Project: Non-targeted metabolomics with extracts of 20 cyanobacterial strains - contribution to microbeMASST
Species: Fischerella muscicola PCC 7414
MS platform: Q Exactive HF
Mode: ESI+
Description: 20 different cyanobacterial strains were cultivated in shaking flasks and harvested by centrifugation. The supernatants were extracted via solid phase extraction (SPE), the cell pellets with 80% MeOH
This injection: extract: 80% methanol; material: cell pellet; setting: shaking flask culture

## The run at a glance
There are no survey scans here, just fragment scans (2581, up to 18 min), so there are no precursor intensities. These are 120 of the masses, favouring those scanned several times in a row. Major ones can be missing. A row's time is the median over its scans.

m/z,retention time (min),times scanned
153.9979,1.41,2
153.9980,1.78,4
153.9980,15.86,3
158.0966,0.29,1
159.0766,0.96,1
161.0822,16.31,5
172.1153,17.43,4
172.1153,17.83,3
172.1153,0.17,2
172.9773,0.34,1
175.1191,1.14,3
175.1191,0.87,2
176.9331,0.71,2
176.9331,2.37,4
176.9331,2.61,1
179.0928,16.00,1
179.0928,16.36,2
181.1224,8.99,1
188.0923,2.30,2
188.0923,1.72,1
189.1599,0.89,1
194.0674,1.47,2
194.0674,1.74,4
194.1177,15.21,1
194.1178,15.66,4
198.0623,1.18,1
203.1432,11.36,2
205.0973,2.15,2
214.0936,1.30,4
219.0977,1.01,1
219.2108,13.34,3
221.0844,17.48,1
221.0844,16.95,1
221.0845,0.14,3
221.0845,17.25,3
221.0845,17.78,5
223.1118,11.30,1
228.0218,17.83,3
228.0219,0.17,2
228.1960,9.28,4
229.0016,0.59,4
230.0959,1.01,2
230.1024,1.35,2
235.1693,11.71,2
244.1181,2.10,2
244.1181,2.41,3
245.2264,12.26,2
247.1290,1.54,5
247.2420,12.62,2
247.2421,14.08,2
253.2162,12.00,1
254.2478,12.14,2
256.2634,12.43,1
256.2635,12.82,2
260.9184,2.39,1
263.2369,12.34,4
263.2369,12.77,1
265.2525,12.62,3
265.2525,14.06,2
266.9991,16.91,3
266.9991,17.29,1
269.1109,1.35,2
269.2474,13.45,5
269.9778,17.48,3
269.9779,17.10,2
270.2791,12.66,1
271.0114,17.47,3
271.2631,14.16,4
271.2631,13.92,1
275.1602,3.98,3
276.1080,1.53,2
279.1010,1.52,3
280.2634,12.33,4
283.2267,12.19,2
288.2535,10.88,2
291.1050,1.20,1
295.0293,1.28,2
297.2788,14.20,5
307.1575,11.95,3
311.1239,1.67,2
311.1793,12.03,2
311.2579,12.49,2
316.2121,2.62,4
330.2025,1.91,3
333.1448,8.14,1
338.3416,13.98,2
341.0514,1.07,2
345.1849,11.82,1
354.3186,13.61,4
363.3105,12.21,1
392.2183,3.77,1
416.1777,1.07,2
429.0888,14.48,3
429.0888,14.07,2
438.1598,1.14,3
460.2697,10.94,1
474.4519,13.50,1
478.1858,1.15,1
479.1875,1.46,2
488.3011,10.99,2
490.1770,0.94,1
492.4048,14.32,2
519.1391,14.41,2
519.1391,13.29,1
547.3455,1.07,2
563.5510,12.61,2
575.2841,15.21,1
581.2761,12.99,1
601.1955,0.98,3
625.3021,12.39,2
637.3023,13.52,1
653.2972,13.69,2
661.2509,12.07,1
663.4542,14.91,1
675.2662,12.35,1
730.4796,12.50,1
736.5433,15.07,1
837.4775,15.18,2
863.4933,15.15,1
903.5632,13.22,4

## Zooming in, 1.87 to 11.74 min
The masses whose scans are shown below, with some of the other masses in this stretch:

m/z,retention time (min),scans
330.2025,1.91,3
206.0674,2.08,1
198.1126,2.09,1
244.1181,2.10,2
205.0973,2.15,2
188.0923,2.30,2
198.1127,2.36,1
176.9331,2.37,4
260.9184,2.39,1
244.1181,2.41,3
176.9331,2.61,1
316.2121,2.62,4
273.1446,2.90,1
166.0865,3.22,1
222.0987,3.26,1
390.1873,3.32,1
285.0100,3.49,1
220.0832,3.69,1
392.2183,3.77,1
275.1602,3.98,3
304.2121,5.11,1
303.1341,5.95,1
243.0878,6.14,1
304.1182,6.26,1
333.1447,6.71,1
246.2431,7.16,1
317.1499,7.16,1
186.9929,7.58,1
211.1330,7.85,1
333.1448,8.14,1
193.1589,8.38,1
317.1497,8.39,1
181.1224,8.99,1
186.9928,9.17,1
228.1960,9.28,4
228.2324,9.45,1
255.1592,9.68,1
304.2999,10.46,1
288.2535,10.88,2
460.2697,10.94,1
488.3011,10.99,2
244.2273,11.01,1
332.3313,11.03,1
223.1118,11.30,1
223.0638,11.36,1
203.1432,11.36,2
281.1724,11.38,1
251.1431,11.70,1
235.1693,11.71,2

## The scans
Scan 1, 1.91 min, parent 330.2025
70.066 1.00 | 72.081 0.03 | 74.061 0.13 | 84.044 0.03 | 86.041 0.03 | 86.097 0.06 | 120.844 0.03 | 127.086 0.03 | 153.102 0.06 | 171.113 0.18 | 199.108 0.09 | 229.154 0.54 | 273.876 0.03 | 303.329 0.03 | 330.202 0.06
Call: C15H28N3O5+; most likely C15H27N3O5 as [M+H]+. No structure assigned.
Chance of each structure for C15H27N3O5 [M+H]+:
- Thr-Pro-Ile, CCC(C)C(NC(=O)C1CCCN1C(=O)C(N)C(C)O)C(=O)O (0.50)
- Thr-Pro-Leu, CC(C)CC(NC(=O)C1CCCN1C(=O)C(N)C(C)O)C(=O)O (0.09)
- other (0.41)
Peak formulas, by exact mass:
- m/z 70.066 C4H8N+
- m/z 74.061 C3H8NO+
- m/z 86.097 C5H12N+
- m/z 153.102 C8H13N2O+ (loss of C7H15NO4)
- m/z 171.113 C8H15N2O2+ (loss of C7H13NO3)
- m/z 199.108 C9H15N2O3+ (loss of C6H13NO2)
- m/z 330.202 C15H28N3O5+ (precursor)

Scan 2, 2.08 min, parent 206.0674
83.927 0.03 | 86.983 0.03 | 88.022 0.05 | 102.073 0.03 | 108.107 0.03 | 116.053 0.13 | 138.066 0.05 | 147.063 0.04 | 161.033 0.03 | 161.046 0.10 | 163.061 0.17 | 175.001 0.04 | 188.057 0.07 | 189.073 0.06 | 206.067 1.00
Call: Tentative composition C8H8N5O2+. This spectrum alone may not be enough to confirm it.

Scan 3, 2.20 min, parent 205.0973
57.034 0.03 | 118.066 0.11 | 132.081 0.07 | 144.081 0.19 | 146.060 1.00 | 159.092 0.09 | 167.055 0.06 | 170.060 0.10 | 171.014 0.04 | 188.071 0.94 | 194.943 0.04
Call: [M+H]+, C11H12N2O2, NC(Cc1c[nH]c2ccccc12)C(=O)O, Tryptophan [level 2] Alternative with the same formula: O=C(O)CNCc1c[nH]c2ccccc12. Class: Organoheterocyclic compounds > Indoles and derivatives.
Peak formulas, by exact mass:
- m/z 118.066 C8H8N+ (loss of C3H5NO2)
- m/z 132.081 C9H10N+ (loss of C2H3NO2)
- m/z 144.081 C10H10N+ (loss of CH3NO2)
- m/z 146.060 C9H8NO+ (loss of C2H5NO)
- m/z 159.092 C10H11N2+ (loss of CH2O2)
- m/z 170.060 C11H8NO+ (loss of H2O + NH3)
- m/z 188.071 C11H10NO2+ (loss of NH3)

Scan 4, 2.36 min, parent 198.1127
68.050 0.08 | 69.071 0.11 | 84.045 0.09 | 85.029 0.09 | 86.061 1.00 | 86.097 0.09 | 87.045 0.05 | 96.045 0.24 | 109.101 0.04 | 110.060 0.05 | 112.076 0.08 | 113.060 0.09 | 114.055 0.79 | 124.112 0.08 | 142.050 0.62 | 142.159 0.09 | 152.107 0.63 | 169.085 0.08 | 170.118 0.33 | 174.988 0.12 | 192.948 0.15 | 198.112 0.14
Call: Composition C10H16NO3+; not identified further.
Peak formulas, by exact mass:
- m/z 68.050 C4H6N+ (loss of C6H10O3)
- m/z 69.071 C5H9+ (loss of C5H7NO3)
- m/z 84.045 C4H6NO+ (loss of C6H10O2)
- m/z 85.029 C4H5O2+ (loss of C6H11NO)
- m/z 86.061 C4H8NO+ (loss of C6H8O2)
- m/z 86.097 C5H12N+ (loss of C5H4O3)
- m/z 87.045 C4H7O2+ (loss of C6H9NO)
- m/z 96.045 C5H6NO+ (loss of C5H10O2)
- m/z 109.101 C8H13+ (loss of C2H3NO3)
- m/z 110.060 C6H8NO+ (loss of C4H8O2)
- m/z 112.076 C6H10NO+ (loss of C4H6O2)
- m/z 113.060 C6H9O2+ (loss of C4H7NO)
- m/z 114.055 C5H8NO2+ (loss of C5H8O)
- m/z 124.112 C8H14N+ (loss of C2H2O3)
- m/z 142.050 C6H8NO3+ (loss of C4H8)
- m/z 152.107 C9H14NO+ (loss of CH2O2)
- m/z 169.085 C9H13O3+ (loss of CH3N)
- m/z 170.118 C9H16NO2+ (loss of CO)
- m/z 198.112 C10H16NO3+ (precursor)

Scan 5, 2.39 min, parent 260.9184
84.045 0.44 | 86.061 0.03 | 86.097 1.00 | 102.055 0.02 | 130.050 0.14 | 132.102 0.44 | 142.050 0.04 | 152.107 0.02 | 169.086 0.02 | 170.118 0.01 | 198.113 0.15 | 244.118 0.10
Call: Not annotated.

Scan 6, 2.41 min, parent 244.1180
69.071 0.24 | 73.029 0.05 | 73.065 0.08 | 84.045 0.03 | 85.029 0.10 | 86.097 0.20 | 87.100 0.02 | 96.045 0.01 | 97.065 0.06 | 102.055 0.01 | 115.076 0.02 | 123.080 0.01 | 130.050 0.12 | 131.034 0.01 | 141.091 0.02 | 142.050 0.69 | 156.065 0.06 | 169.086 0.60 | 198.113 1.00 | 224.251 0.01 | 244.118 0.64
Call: C11H18NO5+; most likely C11H17NO5 as [M+H]+. No structure assigned. Likely class: Carboxylic acids and derivatives.
Chance of each structure for C11H17NO5 [M+H]+:
- CC(C)CC(C(=O)O)N1CC(C(=O)O)CC1=O (0.37)
- CCC(C)C(C(=O)O)N1CC(C(=O)O)CC1=O (0.05)
- other (0.58)
Peak formulas, by exact mass:
- m/z 69.071 C5H9+ (loss of C6H9NO5)
- m/z 73.029 C3H5O2+ (loss of C8H13NO3)
- m/z 73.065 C4H9O+ (loss of C7H9NO4)
- m/z 85.029 C4H5O2+ (loss of C7H13NO3)
- m/z 86.097 C5H12N+ (loss of C6H6O5)
- m/z 97.065 C6H9O+ (loss of C5H9NO4)
- m/z 130.050 C5H8NO3+ (loss of C6H10O2)
- m/z 142.050 C6H8NO3+ (loss of C5H10O2)
- m/z 156.065 C7H10NO3+ (loss of C4H8O2)
- m/z 169.086 C9H13O3+ (loss of C2H5NO2)
- m/z 198.113 C10H16NO3+ (loss of CH2O2)
- m/z 244.118 C11H18NO5+ (precursor)

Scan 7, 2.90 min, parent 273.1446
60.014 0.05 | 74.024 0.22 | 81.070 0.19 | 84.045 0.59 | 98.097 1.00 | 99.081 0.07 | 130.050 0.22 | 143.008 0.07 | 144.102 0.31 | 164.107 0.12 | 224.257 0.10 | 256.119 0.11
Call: C12H21N2O5+; most likely C12H20N2O5 as [M+H]+. No structure assigned. Likely class: Carboxylic acids and derivatives.
Chance of each structure for C12H20N2O5 [M+H]+:
- CC=C(C)CC(NC(=O)CCC(N)C(=O)O)C(=O)O (0.23)
- other (0.77)
Peak formulas, by exact mass:
- m/z 74.024 C2H4NO2+ (loss of C10H17NO3)
- m/z 81.070 C6H9+ (loss of C6H12N2O5)
- m/z 84.045 C4H6NO+ (loss of C8H15NO4)
- m/z 98.097 C6H12N+ (loss of C6H9NO5)
- m/z 99.081 C6H11O+ (loss of C6H10N2O4)
- m/z 130.050 C5H8NO3+ (loss of C7H13NO2)
- m/z 144.102 C7H14NO2+ (loss of C5H7NO3)
- m/z 164.107 C10H14NO+ (loss of C2H7NO4)
- m/z 256.119 C12H18NO5+ (loss of NH3)

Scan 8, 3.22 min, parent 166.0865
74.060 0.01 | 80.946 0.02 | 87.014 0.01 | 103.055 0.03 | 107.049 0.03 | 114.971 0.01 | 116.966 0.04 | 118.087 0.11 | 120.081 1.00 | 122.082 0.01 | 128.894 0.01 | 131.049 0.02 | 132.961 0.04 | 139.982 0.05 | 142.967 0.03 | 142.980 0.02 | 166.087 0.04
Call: Tentatively Phenylalanine, NC(Cc1ccccc1)C(=O)O (C9H11NO2, [M+H]+). Likely class: Carboxylic acids and derivatives.
Chance of each structure for C9H11NO2 [M+H]+:
- Phenylalanine, NC(Cc1ccccc1)C(=O)O (0.68)
- other (0.32)
Peak formulas, by exact mass:
- m/z 120.081 C8H10N+ (loss of CH2O2)
- m/z 166.087 C9H12NO2+ (precursor)

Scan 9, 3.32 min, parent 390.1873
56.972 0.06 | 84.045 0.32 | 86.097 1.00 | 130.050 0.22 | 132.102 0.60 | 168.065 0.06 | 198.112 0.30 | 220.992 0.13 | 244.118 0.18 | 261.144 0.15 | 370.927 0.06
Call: C16H28N3O8+; most likely C16H27N3O8 as [M+H]+. No structure assigned. Likely class: Carboxylic acids and derivatives.
Chance of each structure for C16H27N3O8 [M+H]+:
- CC(C)CC(NC(=O)CCC(NC(=O)CCC(N)C(=O)O)C(=O)O)C(=O)O (in silico) (0.19)
- other (0.81)
Peak formulas, by exact mass:
- m/z 84.045 C4H6NO+
- m/z 86.097 C5H12N+
- m/z 130.050 C5H8NO3+
- m/z 132.102 C6H14NO2+
- m/z 220.992 C4H3N3O8+•
- m/z 244.118 C11H18NO5+ (loss of C5H10N2O3)

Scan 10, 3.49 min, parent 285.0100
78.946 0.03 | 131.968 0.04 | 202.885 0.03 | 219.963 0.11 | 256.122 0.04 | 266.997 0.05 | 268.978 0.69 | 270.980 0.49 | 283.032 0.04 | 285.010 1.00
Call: Likely inorganic or metal-containing ion.

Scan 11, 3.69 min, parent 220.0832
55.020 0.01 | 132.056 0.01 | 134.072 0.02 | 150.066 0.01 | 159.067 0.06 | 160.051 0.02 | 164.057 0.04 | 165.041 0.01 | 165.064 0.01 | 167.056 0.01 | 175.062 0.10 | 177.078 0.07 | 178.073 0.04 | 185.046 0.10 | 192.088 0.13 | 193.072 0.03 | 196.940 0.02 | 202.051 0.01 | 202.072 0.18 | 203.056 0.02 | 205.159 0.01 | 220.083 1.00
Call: Level 2: C9H9N5O2 | [M+H]+ | CCC(=O)c1cnc2[nH]c(N)nc(=O)c2n1.
Peak formulas, by exact mass:
- m/z 132.056 C7H6N3+ (loss of C2H4N2O2)
- m/z 134.072 C7H8N3+ (loss of C2H2N2O2)
- m/z 150.066 C7H8N3O+ (loss of C2H2N2O)
- m/z 159.067 C8H7N4+ (loss of CH3NO2)
- m/z 160.051 C8H6N3O+ (loss of CH4N2O)
- m/z 164.057 C6H6N5O+ (piece *c1cnc2[nH]c(N)nc(=O)c2n1)
- m/z 165.041 C6H5N4O2+ (loss of C3H5N)
- m/z 175.062 C8H7N4O+ (loss of CH3NO)
- m/z 177.078 C8H9N4O+ (loss of HNCO)
- m/z 178.073 C7H8N5O+ (loss of C2H2O)
- m/z 185.046 C9H5N4O+ (loss of H2O + NH3)
- m/z 192.088 C8H10N5O+ (loss of CO)
- m/z 193.072 C8H9N4O2+ (loss of HCN)
- m/z 202.072 C9H8N5O+ (loss of H2O)
- m/z 203.056 C9H7N4O2+ (loss of NH3)
- m/z 220.083 C9H10N5O2+ (precursor)

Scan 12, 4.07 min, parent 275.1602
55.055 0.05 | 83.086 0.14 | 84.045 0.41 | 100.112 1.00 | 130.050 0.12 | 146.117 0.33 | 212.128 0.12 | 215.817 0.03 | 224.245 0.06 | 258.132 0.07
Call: C12H23N2O5+; most likely C12H22N2O5 as [M+H]+. No structure assigned. Likely class: Carboxylic acids and derivatives.
Chance of each structure for C12H22N2O5 [M+H]+:
- CCCCCC(NC(=O)CCC(N)C(=O)O)C(=O)O (in silico) (0.11)
- other (0.89)
Peak formulas, by exact mass:
- m/z 55.055 C4H7+
- m/z 83.086 C6H11+ (loss of C6H12N2O5)
- m/z 84.045 C4H6NO+ (loss of C8H17NO4)
- m/z 100.112 C6H14N+ (loss of C6H9NO5)
- m/z 130.050 C5H8NO3+ (loss of C7H15NO2)
- m/z 146.117 C7H16NO2+ (loss of C5H7NO3)

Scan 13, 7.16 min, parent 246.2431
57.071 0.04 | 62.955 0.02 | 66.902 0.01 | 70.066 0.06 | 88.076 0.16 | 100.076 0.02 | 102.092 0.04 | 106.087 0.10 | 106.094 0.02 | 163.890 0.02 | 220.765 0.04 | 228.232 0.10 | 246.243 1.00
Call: Composition C14H32NO2+; not identified further.
Peak formulas, by exact mass:
- m/z 57.071 C4H9+ (loss of C10H23NO2)
- m/z 228.232 C14H30NO+ (loss of H2O)
- m/z 246.243 C14H32NO2+ (precursor)

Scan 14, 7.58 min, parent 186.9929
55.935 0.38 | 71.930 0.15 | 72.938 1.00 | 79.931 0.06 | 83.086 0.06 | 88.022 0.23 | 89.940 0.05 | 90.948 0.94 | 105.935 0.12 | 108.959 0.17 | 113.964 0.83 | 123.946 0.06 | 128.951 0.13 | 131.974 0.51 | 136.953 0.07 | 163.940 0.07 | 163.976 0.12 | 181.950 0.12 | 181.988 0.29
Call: Likely inorganic or metal-containing ion.

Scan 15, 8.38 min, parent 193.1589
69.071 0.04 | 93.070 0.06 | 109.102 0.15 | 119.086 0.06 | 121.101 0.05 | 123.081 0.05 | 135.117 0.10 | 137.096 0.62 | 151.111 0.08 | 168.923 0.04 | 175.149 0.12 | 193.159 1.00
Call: C13H21O+; most likely C13H20O as [M+H]+. No structure assigned.
Chance of each structure for C13H20O [M+H]+:
- Ionone, CC(=O)C=CC1C(C)=CCCC1(C)C (0.42)
- 3,5,5-trimethyl-6-(2-methylprop-1-enyl)cyclohex-3-en-1-one, CC(C)=CC1C(=O)CC(C)=CC1(C)C (0.04)
- other (0.54)
Peak formulas, by exact mass:
- m/z 69.071 C5H9+ (loss of C8H12O)
- m/z 93.070 C7H9+ (loss of C6H12O)
- m/z 109.102 C8H13+ (loss of C5H8O)
- m/z 119.086 C9H11+ (loss of C4H10O)
- m/z 121.101 C9H13+ (loss of C4H8O)
- m/z 123.081 C8H11O+ (loss of C5H10)
- m/z 135.117 C10H15+ (loss of C3H6O)
- m/z 137.096 C9H13O+ (loss of C4H8)
- m/z 175.149 C13H19+ (loss of H2O)
- m/z 193.159 C13H21O+ (precursor)

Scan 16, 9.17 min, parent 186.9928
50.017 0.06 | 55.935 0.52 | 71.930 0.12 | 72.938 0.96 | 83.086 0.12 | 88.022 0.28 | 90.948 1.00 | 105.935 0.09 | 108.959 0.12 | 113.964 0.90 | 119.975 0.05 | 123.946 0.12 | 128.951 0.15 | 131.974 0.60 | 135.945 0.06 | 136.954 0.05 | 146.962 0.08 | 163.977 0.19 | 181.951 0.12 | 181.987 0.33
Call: Likely inorganic or metal-containing ion.

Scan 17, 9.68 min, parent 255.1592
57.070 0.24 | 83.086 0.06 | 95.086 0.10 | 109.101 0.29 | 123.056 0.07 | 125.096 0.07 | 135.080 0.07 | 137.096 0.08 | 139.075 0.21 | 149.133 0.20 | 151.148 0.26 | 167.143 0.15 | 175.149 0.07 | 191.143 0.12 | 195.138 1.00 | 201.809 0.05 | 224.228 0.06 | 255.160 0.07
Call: Composition C14H23O4+; not identified further.
Peak formulas, by exact mass:
- m/z 57.070 C4H9+ (loss of C10H14O4)
- m/z 83.086 C6H11+ (loss of C8H12O4)
- m/z 95.086 C7H11+ (loss of C7H12O4)
- m/z 109.101 C8H13+ (loss of C6H10O4)
- m/z 125.096 C8H13O+ (loss of C6H10O3)
- m/z 135.080 C9H11O+ (loss of C5H12O3)
- m/z 137.096 C9H13O+ (loss of C5H10O3)
- m/z 139.075 C8H11O2+ (loss of C6H12O2)
- m/z 149.133 C11H17+ (loss of C3H6O4)
- m/z 151.148 C11H19+ (loss of C3H4O4)
- m/z 167.143 C11H19O+ (loss of C3H4O3)
- m/z 175.149 C13H19+ (loss of CH4O4)
- m/z 195.138 C12H19O2+ (loss of C2H4O2)
- m/z 255.160 C14H23O4+ (precursor)

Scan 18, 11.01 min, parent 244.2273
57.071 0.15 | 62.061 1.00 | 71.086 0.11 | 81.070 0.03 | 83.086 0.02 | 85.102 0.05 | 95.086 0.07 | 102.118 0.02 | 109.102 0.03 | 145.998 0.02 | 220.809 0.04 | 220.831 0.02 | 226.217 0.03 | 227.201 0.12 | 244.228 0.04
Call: [M+H]+, C14H29NO2, C(CC)CCCCCCCCC(=O)NCCO, N-lauroylethanolamine [level 2] The spectrum does not place double bonds or branches. Class: Organic nitrogen compounds > Organonitrogen compounds.
Peak formulas, by exact mass:
- m/z 57.071 C4H9+ (loss of C10H21NO2)
- m/z 62.061 C2H8NO+ (loss of C12H22O)
- m/z 71.086 C5H11+ (loss of C9H19NO2)
- m/z 81.070 C6H9+
- m/z 95.086 C7H11+
- m/z 109.102 C8H13+
- m/z 226.217 C14H28NO+ (loss of H2O)
- m/z 227.201 C14H27O2+ (loss of NH3)
- m/z 244.228 C14H30NO2+ (precursor)

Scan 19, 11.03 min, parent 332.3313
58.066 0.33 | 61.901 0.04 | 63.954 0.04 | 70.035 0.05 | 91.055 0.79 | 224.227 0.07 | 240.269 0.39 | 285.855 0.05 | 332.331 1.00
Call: Benzyl-dimethyl-tetradecylammonium, CCCCCCCCCCCCCC[N+](C)(C)Cc1ccccc1 or a close isomer (C23H42N, [M]+). Likely class: Benzene and substituted derivatives.
Peak formulas, by exact mass:
- m/z 58.066 C3H8N+
- m/z 91.055 C7H7+
- m/z 240.269 C16H34N+ (loss of C7H8)
- m/z 332.331 C23H42N+ (precursor)

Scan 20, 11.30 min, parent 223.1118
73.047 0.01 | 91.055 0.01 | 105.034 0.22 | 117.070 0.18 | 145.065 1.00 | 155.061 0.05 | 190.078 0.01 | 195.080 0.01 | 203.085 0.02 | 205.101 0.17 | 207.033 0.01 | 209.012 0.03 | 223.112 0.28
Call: C16H15O+; most likely C16H14O as [M+H]+. No structure assigned.
Chance of each structure for C16H14O [M+H]+:
- 4-phenyl-3,4-dihydro-2H-naphthalen-1-one, O=C1CCC(c2ccccc2)c2ccccc21 (0.09)
- Dypnone, CC(=CC(=O)c1ccccc1)c1ccccc1 (0.07)
- other (0.84)
Peak formulas, by exact mass:
- m/z 105.034 C7H5O+ (loss of C9H10)
- m/z 117.070 C9H9+ (loss of C7H6O)
- m/z 145.065 C10H9O+ (loss of C6H6)
- m/z 205.101 C16H13+ (loss of H2O)
- m/z 223.112 C16H15O+ (precursor)

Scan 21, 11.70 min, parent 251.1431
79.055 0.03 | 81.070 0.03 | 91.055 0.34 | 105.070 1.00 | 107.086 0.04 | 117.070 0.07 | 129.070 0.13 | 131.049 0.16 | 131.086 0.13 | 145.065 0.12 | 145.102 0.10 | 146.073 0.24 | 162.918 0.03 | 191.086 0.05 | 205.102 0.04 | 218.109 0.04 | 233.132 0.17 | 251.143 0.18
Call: C18H19O+; most likely C18H18O as [M+H]+. No structure assigned.
Peak formulas, by exact mass:
- m/z 91.055 C7H7+ (loss of C11H12O)
- m/z 105.070 C8H9+ (loss of C10H10O)
- m/z 117.070 C9H9+ (loss of C9H10O)
- m/z 129.070 C10H9+ (loss of C8H10O)
- m/z 131.049 C9H7O+ (loss of C9H12)
- m/z 131.086 C10H11+ (loss of C8H8O)
- m/z 145.065 C10H9O+ (loss of C8H10)
- m/z 145.102 C11H13+ (loss of C7H6O)
- m/z 146.073 C10H10O+•
- m/z 191.086 C15H11+ (loss of C3H8O)
- m/z 205.102 C16H13+ (loss of C2H6O)
- m/z 233.132 C18H17+ (loss of H2O)
- m/z 251.143 C18H19O+ (precursor)

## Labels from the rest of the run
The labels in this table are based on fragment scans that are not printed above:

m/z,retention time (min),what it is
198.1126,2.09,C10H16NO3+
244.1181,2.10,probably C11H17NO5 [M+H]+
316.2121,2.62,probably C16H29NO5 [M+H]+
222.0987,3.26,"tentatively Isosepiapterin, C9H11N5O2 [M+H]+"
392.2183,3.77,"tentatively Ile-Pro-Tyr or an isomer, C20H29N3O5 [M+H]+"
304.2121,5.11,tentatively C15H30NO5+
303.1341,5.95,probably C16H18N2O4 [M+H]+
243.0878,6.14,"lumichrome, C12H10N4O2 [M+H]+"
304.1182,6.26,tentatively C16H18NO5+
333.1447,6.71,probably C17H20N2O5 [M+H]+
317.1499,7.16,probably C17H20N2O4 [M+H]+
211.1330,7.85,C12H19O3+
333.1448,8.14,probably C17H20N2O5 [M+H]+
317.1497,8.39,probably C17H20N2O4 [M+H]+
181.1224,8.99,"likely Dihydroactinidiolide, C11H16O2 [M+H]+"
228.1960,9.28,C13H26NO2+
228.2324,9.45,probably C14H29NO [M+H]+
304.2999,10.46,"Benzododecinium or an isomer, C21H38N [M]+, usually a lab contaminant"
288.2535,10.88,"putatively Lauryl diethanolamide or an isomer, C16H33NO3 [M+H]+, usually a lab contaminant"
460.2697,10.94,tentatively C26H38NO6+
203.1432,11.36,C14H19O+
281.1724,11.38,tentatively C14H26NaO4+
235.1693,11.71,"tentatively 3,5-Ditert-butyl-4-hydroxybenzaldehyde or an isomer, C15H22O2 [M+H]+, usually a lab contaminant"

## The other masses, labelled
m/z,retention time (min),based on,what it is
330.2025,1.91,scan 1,probably C15H27N3O5 [M+H]+
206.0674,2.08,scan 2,tentatively C8H8N5O2+
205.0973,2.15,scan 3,"putatively Tryptophan or an isomer, C11H12N2O2 [M+H]+"
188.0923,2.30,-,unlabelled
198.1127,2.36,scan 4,C10H16NO3+
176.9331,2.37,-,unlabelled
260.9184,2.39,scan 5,unlabelled
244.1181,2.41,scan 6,probably C11H17NO5 [M+H]+
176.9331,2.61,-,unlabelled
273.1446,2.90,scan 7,probably C12H20N2O5 [M+H]+
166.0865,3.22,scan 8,"tentatively Phenylalanine, C9H11NO2 [M+H]+"
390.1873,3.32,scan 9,probably C16H27N3O8 [M+H]+
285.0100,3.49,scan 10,probably an inorganic or metal-containing ion
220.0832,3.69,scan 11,"putatively CCC(=O)c1cnc2[nH]c(N)nc(=O)c2n1, C9H9N5O2 [M+H]+"
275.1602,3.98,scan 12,probably C12H22N2O5 [M+H]+
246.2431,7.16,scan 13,C14H32NO2+
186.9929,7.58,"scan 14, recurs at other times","probably an inorganic or metal-containing ion (perhaps background, or a peak's tail)"
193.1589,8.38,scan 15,probably C13H20O [M+H]+
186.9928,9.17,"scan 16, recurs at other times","probably an inorganic or metal-containing ion (perhaps background, or a peak's tail)"
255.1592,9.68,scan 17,C14H23O4+
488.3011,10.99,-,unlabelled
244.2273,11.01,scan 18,"putatively N-lauroylethanolamine or an isomer, C14H29NO2 [M+H]+"
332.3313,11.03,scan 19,"Benzyl-dimethyl-tetradecylammonium or an isomer, C23H42N [M]+, usually a lab contaminant"
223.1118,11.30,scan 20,probably C16H14O [M+H]+
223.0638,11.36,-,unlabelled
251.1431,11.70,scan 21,probably C18H18O [M+H]+